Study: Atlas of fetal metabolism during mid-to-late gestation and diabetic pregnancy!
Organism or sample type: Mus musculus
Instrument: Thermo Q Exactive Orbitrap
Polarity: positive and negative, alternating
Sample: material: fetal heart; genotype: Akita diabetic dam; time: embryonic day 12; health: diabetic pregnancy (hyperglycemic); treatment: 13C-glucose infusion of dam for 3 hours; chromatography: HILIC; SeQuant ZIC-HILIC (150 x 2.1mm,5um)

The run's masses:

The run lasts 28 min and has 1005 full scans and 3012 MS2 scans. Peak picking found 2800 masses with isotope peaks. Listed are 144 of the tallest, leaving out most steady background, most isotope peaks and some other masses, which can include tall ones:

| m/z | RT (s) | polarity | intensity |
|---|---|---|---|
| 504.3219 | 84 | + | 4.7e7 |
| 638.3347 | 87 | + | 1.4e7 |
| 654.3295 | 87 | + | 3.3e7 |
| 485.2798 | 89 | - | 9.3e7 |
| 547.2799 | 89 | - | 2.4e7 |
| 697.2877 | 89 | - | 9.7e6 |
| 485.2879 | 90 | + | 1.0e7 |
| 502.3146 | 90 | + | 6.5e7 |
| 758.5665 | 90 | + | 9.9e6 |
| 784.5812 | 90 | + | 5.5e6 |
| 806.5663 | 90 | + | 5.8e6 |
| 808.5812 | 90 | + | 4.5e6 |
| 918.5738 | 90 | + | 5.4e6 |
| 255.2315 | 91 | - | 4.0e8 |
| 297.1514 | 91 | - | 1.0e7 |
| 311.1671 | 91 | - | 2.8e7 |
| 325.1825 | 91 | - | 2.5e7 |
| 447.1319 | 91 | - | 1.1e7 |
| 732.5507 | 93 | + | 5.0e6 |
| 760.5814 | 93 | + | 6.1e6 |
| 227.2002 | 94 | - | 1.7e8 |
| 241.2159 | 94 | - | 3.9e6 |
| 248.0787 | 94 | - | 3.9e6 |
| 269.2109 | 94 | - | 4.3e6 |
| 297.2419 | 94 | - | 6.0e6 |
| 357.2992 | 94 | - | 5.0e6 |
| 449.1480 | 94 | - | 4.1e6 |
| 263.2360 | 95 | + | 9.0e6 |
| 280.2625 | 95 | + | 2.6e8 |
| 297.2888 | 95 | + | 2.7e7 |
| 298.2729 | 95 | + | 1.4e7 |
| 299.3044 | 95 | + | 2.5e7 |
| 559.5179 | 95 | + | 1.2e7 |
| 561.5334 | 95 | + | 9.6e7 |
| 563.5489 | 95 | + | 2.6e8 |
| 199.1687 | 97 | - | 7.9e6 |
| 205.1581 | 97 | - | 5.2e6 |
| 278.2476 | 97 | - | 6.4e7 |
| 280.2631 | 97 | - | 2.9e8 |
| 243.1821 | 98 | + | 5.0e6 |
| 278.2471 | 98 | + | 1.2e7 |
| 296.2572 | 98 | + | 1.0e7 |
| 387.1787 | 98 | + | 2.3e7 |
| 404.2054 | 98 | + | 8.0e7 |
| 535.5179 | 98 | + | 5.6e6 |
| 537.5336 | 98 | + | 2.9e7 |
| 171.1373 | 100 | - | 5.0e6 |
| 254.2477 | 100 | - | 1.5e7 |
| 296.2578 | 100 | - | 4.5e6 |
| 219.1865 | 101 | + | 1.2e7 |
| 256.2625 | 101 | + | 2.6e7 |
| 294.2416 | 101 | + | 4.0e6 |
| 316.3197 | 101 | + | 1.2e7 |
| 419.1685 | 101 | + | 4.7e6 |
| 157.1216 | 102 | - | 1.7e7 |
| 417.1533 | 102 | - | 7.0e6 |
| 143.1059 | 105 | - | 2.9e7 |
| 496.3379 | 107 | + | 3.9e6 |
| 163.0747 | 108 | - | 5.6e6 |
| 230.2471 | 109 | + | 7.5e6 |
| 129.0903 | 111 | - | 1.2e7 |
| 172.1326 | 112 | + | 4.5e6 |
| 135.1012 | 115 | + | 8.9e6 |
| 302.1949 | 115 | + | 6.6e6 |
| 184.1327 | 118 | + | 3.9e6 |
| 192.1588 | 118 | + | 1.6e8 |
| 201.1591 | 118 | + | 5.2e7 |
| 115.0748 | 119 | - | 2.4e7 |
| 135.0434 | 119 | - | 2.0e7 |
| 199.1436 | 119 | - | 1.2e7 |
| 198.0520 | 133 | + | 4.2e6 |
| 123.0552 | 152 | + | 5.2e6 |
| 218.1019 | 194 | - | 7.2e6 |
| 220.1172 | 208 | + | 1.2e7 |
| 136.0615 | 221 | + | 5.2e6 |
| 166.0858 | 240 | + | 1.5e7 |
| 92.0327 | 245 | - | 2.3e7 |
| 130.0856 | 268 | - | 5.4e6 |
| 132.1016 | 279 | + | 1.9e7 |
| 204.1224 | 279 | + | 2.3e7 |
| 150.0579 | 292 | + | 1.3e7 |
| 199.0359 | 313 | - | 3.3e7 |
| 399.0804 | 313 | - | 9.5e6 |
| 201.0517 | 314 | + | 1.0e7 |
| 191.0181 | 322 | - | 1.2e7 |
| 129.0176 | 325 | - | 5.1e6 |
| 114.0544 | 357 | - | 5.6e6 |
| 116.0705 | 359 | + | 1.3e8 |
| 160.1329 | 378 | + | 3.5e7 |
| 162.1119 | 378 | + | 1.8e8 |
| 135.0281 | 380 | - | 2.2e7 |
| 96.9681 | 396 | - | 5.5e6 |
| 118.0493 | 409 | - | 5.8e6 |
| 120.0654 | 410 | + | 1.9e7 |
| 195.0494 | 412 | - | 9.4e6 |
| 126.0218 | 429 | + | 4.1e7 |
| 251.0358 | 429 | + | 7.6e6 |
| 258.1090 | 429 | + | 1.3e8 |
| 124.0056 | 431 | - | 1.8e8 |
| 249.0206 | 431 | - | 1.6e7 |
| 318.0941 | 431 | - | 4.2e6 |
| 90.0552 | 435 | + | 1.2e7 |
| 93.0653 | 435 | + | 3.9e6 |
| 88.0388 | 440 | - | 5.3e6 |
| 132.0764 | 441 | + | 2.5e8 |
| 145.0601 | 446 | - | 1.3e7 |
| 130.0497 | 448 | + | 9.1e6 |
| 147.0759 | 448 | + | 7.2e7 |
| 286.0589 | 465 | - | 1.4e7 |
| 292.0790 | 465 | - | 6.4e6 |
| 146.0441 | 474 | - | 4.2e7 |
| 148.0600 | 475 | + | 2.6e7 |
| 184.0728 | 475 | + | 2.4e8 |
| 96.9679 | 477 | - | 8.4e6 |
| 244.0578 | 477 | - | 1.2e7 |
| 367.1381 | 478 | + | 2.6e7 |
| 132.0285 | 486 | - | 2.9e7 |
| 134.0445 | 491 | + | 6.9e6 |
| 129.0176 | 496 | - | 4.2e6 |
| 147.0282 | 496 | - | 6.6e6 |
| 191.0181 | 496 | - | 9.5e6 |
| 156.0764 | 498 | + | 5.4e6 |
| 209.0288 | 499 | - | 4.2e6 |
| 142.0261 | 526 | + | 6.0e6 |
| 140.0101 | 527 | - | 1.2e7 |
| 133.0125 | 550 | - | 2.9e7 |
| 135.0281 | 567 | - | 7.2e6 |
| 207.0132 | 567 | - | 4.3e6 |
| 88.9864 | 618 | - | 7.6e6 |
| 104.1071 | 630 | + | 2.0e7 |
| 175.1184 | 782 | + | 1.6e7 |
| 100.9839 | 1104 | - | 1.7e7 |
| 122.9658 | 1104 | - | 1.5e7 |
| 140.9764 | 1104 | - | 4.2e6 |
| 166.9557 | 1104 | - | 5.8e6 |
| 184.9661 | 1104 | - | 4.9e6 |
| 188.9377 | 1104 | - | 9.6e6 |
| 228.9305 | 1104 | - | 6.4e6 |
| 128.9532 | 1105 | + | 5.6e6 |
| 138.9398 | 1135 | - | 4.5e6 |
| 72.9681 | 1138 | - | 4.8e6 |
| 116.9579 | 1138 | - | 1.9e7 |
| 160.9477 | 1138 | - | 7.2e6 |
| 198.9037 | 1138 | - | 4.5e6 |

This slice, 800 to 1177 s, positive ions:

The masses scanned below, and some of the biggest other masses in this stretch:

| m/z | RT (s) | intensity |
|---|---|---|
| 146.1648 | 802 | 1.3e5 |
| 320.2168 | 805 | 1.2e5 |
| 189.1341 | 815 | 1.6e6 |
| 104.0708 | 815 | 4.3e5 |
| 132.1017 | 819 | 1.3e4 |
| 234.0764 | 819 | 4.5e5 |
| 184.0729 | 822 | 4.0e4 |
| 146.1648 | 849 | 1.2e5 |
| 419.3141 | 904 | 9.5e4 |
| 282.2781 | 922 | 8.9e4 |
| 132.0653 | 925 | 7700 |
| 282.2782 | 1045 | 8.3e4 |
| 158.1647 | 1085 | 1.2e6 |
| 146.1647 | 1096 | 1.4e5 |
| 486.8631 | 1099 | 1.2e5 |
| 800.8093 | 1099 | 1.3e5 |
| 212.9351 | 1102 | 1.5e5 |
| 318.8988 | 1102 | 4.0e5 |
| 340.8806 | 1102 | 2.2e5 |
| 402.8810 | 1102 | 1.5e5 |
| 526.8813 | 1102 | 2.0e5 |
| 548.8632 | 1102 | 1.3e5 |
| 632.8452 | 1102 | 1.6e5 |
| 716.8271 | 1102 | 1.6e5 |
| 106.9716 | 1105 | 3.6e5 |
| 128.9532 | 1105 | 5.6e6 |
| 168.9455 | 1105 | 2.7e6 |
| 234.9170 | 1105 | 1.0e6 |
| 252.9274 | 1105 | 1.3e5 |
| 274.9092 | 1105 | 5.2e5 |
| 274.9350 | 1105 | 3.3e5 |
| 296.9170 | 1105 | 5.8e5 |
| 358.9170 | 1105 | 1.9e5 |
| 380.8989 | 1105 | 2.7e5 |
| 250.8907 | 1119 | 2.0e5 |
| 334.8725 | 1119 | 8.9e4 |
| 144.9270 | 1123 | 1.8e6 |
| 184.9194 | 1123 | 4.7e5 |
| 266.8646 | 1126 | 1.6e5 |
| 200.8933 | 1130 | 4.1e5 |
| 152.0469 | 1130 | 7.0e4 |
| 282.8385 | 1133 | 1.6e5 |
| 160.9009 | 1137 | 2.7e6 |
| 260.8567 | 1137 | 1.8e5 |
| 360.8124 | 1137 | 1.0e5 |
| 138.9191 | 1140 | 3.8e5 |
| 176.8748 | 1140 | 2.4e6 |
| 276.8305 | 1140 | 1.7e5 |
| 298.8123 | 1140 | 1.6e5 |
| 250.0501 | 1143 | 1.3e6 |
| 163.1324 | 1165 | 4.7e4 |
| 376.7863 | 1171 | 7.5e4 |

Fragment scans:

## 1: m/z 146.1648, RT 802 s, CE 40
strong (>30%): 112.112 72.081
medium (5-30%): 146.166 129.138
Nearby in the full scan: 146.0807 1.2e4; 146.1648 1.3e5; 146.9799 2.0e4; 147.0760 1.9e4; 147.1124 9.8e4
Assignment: Tentatively spermidine, NCCCCNCCCN (C7H19N3, [M+H]+). Estimated probability 0.61.
Peak assignments:
- 146.166 = precursor
- 129.138 = C7H17N2+
- 72.081 = C4H10N+
Candidates for C7H19N3 [M+H]+, with the chance of each:
- spermidine, NCCCCNCCCN (61%)
- none of these (39%)

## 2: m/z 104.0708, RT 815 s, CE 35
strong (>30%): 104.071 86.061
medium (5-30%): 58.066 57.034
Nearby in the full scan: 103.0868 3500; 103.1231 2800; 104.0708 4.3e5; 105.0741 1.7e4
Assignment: Tentatively 3-aminoisobutanoic acid, CC(CN)C(=O)O (C4H9NO2, [M+H]+). Estimated probability 0.62.
Peak assignments:
- 104.071 = precursor
- 86.061 = C4H8NO+
- 58.066 = C3H8N+
- 57.034 = C3H5O+
Candidates for C4H9NO2 [M+H]+, with the chance of each:
- 3-aminoisobutanoic acid, CC(CN)C(=O)O (62%)
- none of these (38%)

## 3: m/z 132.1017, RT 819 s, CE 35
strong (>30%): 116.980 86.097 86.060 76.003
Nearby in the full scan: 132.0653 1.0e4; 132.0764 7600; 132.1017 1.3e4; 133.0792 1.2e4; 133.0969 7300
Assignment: Likely formula C6H13NO2 ([M+H]+, ion C6H14NO2+). Estimated probability 0.81. The spectrum may be mixed.
Peak assignments:
- 86.097 = C5H12N+
- 86.060 = C4H8NO+

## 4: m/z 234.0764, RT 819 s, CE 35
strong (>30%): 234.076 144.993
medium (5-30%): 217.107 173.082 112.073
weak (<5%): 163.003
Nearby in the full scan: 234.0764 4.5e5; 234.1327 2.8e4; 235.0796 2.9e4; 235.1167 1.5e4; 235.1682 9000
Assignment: Tentatively C[N+](C)(CCO)CCCS(=O)(=O)[O-] (C7H17NO4S, [M+Na]+). Estimated probability 0.59.
Peak assignments:
- 234.076 = precursor
- 163.003 = C3H8NaO4S+
- 144.993 = C3H6NaO3S+
- 112.073 = C4H11NNaO+
Candidates for C7H17NO4S [M+Na]+, with the chance of each:
- C[N+](C)(CCO)CCCS(=O)(=O)[O-] (59%)
- none of these (41%)

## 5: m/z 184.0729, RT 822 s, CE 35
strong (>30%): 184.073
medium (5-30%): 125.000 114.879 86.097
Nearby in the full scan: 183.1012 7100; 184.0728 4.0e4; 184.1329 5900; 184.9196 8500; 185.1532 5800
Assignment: Tentative composition C5H15NO4P+. Estimated probability 0.68.
Peak assignments:
- 184.073 = precursor
- 125.000 = C2H6O4P+
- 86.097 = C5H12N+

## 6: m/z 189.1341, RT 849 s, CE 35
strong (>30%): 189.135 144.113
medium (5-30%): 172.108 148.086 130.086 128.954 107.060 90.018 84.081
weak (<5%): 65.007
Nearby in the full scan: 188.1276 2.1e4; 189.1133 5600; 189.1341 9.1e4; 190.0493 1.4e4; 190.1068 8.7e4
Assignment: [M+H]+ of C7H16N4O2, probably Homoarginine, N=C(N)NCCCCC(N)C(=O)O. Estimated probability 0.79. Class: Carboxylic acids and derivatives.
Peak assignments:
- 189.135 = precursor
- 172.108 = C7H14N3O2+
- 144.113 = C6H14N3O+
- 130.086 = C6H12NO2+
- 107.060 = C6H7N2+
- 84.081 = C5H10N+
Candidates for C7H16N4O2 [M+H]+, with the chance of each:
- Homoarginine, N=C(N)NCCCCC(N)C(=O)O (79%)
- none of these (21%)

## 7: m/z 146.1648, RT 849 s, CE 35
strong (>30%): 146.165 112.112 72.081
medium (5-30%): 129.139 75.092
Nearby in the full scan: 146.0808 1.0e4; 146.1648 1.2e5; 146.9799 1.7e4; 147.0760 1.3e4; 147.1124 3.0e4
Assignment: Tentatively spermidine, NCCCCNCCCN (C7H19N3, [M+H]+). Estimated probability 0.61.
Peak assignments:
- 146.165 = precursor
- 129.139 = C7H17N2+
- 75.092 = C3H11N2+
- 72.081 = C4H10N+
Candidates for C7H19N3 [M+H]+, with the chance of each:
- spermidine, NCCCCNCCCN (61%)
- none of these (39%)

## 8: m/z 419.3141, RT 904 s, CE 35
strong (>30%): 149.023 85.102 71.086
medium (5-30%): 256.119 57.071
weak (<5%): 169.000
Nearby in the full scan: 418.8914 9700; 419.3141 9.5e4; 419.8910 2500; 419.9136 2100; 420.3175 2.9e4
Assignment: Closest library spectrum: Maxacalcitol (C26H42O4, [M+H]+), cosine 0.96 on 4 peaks; too weak to name it. Candidate ion formulas, none certain: C26H43O4+ 0.87. Assuming C26H43O4+: assigned ions: 149.023 C8H5O3+, 85.102 C6H13+, 71.086 C5H11+, 57.071 C4H9+.

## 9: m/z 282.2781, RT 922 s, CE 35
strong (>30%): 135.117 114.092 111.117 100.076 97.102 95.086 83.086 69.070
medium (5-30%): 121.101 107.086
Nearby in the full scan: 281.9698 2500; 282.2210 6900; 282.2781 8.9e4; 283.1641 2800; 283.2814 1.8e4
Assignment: Likely formula C18H35NO ([M+H]+, ion C18H36NO+). Estimated probability 0.73. Class: Fatty Acyls.
Peak assignments:
- 135.117 = C10H15+
- 121.101 = C9H13+
- 114.092 = C6H12NO+
- 111.117 = C8H15+
- 107.086 = C8H11+
- 100.076 = C5H10NO+
- 97.102 = C7H13+
- 95.086 = C7H11+
- 83.086 = C6H11+
- 69.070 = C5H9+

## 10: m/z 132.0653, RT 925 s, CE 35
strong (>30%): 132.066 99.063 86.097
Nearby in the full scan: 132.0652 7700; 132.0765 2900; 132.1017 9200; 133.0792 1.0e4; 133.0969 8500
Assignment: Tentative composition C5H10NO3+. A better scan would help confirm this. Much of the strong signal is not assigned to this ion. The spectrum may be mixed.

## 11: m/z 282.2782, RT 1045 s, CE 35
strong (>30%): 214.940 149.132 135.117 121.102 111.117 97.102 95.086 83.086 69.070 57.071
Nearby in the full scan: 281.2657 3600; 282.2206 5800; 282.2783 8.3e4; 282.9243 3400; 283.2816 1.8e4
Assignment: Ion formula C18H36NO+; adduct and structure open. Estimated probability 1.00.
Peak assignments:
- 149.132 = C11H17+
- 135.117 = C10H15+
- 121.102 = C9H13+
- 111.117 = C8H15+
- 97.102 = C7H13+
- 95.086 = C7H11+
- 83.086 = C6H11+
- 69.070 = C5H9+
- 57.071 = C4H9+

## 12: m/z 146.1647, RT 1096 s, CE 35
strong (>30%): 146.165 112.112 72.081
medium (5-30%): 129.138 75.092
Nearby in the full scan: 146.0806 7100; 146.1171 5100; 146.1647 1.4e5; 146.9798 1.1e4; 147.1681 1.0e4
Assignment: Likely spermidine, NCCCCNCCCN or a close isomer (C7H19N3, [M+H]+). Estimated probability 0.82. Class: Organonitrogen compounds.
Peak assignments:
- 146.165 = precursor
- 129.138 = C7H17N2+
- 75.092 = C3H11N2+
- 72.081 = C4H10N+
Candidates for C7H19N3 [M+H]+, with the chance of each:
- spermidine, NCCCCNCCCN (47%)
- none of these (53%)

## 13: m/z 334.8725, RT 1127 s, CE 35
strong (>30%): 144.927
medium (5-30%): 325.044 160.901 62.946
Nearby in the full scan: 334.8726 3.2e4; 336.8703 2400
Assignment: Reads as inorganic or metal-containing ion. Estimated probability 0.65.

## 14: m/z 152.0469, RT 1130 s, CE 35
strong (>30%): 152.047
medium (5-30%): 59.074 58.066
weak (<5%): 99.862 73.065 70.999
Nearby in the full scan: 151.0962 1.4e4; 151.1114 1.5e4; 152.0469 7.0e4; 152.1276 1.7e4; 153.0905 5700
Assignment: Ion formula C6H11KNO+; adduct and structure open. Another ion of the same compound would help confirm this. Estimated probability 0.96.
Peak assignments:
- 152.047 = precursor
- 73.065 = C4H9O+
- 58.066 = C3H8N+

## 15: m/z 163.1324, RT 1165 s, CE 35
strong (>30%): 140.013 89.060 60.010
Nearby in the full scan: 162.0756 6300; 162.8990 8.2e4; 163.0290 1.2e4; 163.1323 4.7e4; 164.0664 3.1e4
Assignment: Ion formula C8H19O3+; adduct and structure open. The spectrum may be mixed.

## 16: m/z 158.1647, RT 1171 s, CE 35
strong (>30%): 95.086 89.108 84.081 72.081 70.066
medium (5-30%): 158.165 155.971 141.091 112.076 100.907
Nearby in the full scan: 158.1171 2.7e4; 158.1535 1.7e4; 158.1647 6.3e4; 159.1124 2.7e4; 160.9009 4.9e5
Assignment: Likely formula C8H19N3 ([M+H]+, ion C8H20N3+). Estimated probability 0.89. The spectrum may be mixed.
Peak assignments:
- 158.165 = precursor
- 89.108 = C4H13N2+
- 84.081 = C5H10N+
- 72.081 = C4H10N+
- 70.066 = C4H8N+
Candidates for C8H19N3 [M+H]+, with the chance of each:
- NCC=CCNCCCCN (in silico) (20%)
- none of these (80%)

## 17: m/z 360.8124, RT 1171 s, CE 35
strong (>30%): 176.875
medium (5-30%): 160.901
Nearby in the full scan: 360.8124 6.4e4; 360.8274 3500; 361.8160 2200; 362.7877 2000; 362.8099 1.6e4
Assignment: Reads as inorganic or metal-containing ion. Estimated probability 0.65.

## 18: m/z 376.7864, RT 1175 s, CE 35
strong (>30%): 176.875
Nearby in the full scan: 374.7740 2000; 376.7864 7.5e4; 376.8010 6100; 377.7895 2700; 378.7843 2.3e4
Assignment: Reads as inorganic or metal-containing ion. Estimated probability 0.65.

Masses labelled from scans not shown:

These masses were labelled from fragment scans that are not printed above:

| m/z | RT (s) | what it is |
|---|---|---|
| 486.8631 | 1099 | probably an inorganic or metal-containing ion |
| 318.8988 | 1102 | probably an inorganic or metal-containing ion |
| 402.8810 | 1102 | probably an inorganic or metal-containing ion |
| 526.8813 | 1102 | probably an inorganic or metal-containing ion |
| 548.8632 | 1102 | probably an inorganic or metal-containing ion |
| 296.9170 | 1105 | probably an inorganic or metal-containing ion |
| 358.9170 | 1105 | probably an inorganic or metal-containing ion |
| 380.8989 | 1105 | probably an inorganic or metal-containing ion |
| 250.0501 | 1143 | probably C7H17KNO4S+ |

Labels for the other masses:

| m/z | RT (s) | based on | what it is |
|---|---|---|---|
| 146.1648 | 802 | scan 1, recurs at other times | tentatively spermidine, C7H19N3 [M+H]+ (perhaps background, or a peak's tail) |
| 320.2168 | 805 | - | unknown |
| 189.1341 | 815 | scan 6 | likely Homoarginine, C7H16N4O2 [M+H]+ |
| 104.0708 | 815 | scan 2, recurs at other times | tentatively 3-aminoisobutanoic acid, C4H9NO2 [M+H]+ (perhaps background, or a peak's tail) |
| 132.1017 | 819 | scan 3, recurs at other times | probably C6H13NO2 [M+H]+ (the spectrum may be mixed) (perhaps background, or a peak's tail) |
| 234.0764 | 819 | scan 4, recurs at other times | tentatively C[N+](C)(CCO)CCCS(=O)(=O)[O-], C7H17NO4S [M+Na]+, usually a lab contaminant (perhaps background, or a peak's tail) |
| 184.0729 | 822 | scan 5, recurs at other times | tentatively C5H15NO4P+ (perhaps background, or a peak's tail) |
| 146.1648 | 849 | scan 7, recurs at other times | tentatively spermidine, C7H19N3 [M+H]+ (perhaps background, or a peak's tail) |
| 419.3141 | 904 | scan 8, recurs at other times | unknown (perhaps background, or a peak's tail) |
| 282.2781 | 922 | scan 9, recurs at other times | probably C18H35NO [M+H]+ (perhaps background, or a peak's tail) |
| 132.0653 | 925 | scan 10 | tentatively C5H10NO3+ (the spectrum may be mixed) |
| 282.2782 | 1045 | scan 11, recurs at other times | C18H36NO+ (perhaps background, or a peak's tail) |
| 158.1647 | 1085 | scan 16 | probably C8H19N3 [M+H]+ (the spectrum may be mixed) |
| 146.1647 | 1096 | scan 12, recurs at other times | likely spermidine or an isomer, C7H19N3 [M+H]+ (perhaps background, or a peak's tail) |
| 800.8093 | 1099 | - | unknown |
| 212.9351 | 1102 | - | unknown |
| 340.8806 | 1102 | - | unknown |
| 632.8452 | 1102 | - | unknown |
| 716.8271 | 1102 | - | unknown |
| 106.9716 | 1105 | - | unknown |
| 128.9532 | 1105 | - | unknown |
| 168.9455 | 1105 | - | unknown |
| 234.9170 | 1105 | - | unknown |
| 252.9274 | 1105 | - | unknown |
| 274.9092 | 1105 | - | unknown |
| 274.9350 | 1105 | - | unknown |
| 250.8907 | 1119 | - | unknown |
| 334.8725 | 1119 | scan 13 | probably an inorganic or metal-containing ion |
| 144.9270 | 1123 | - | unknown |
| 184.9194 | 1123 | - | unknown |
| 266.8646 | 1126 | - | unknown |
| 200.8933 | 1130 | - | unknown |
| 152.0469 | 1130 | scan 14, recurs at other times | probably C6H11KNO+ (perhaps background, or a peak's tail) |
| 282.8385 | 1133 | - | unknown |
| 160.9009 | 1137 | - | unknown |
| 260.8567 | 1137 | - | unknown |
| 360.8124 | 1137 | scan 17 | probably an inorganic or metal-containing ion |
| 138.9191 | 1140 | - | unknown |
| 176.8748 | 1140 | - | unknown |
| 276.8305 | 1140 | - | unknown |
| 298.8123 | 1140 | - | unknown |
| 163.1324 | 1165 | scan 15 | probably C8H19O3+ (the spectrum may be mixed) |
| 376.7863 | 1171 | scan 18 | probably an inorganic or metal-containing ion |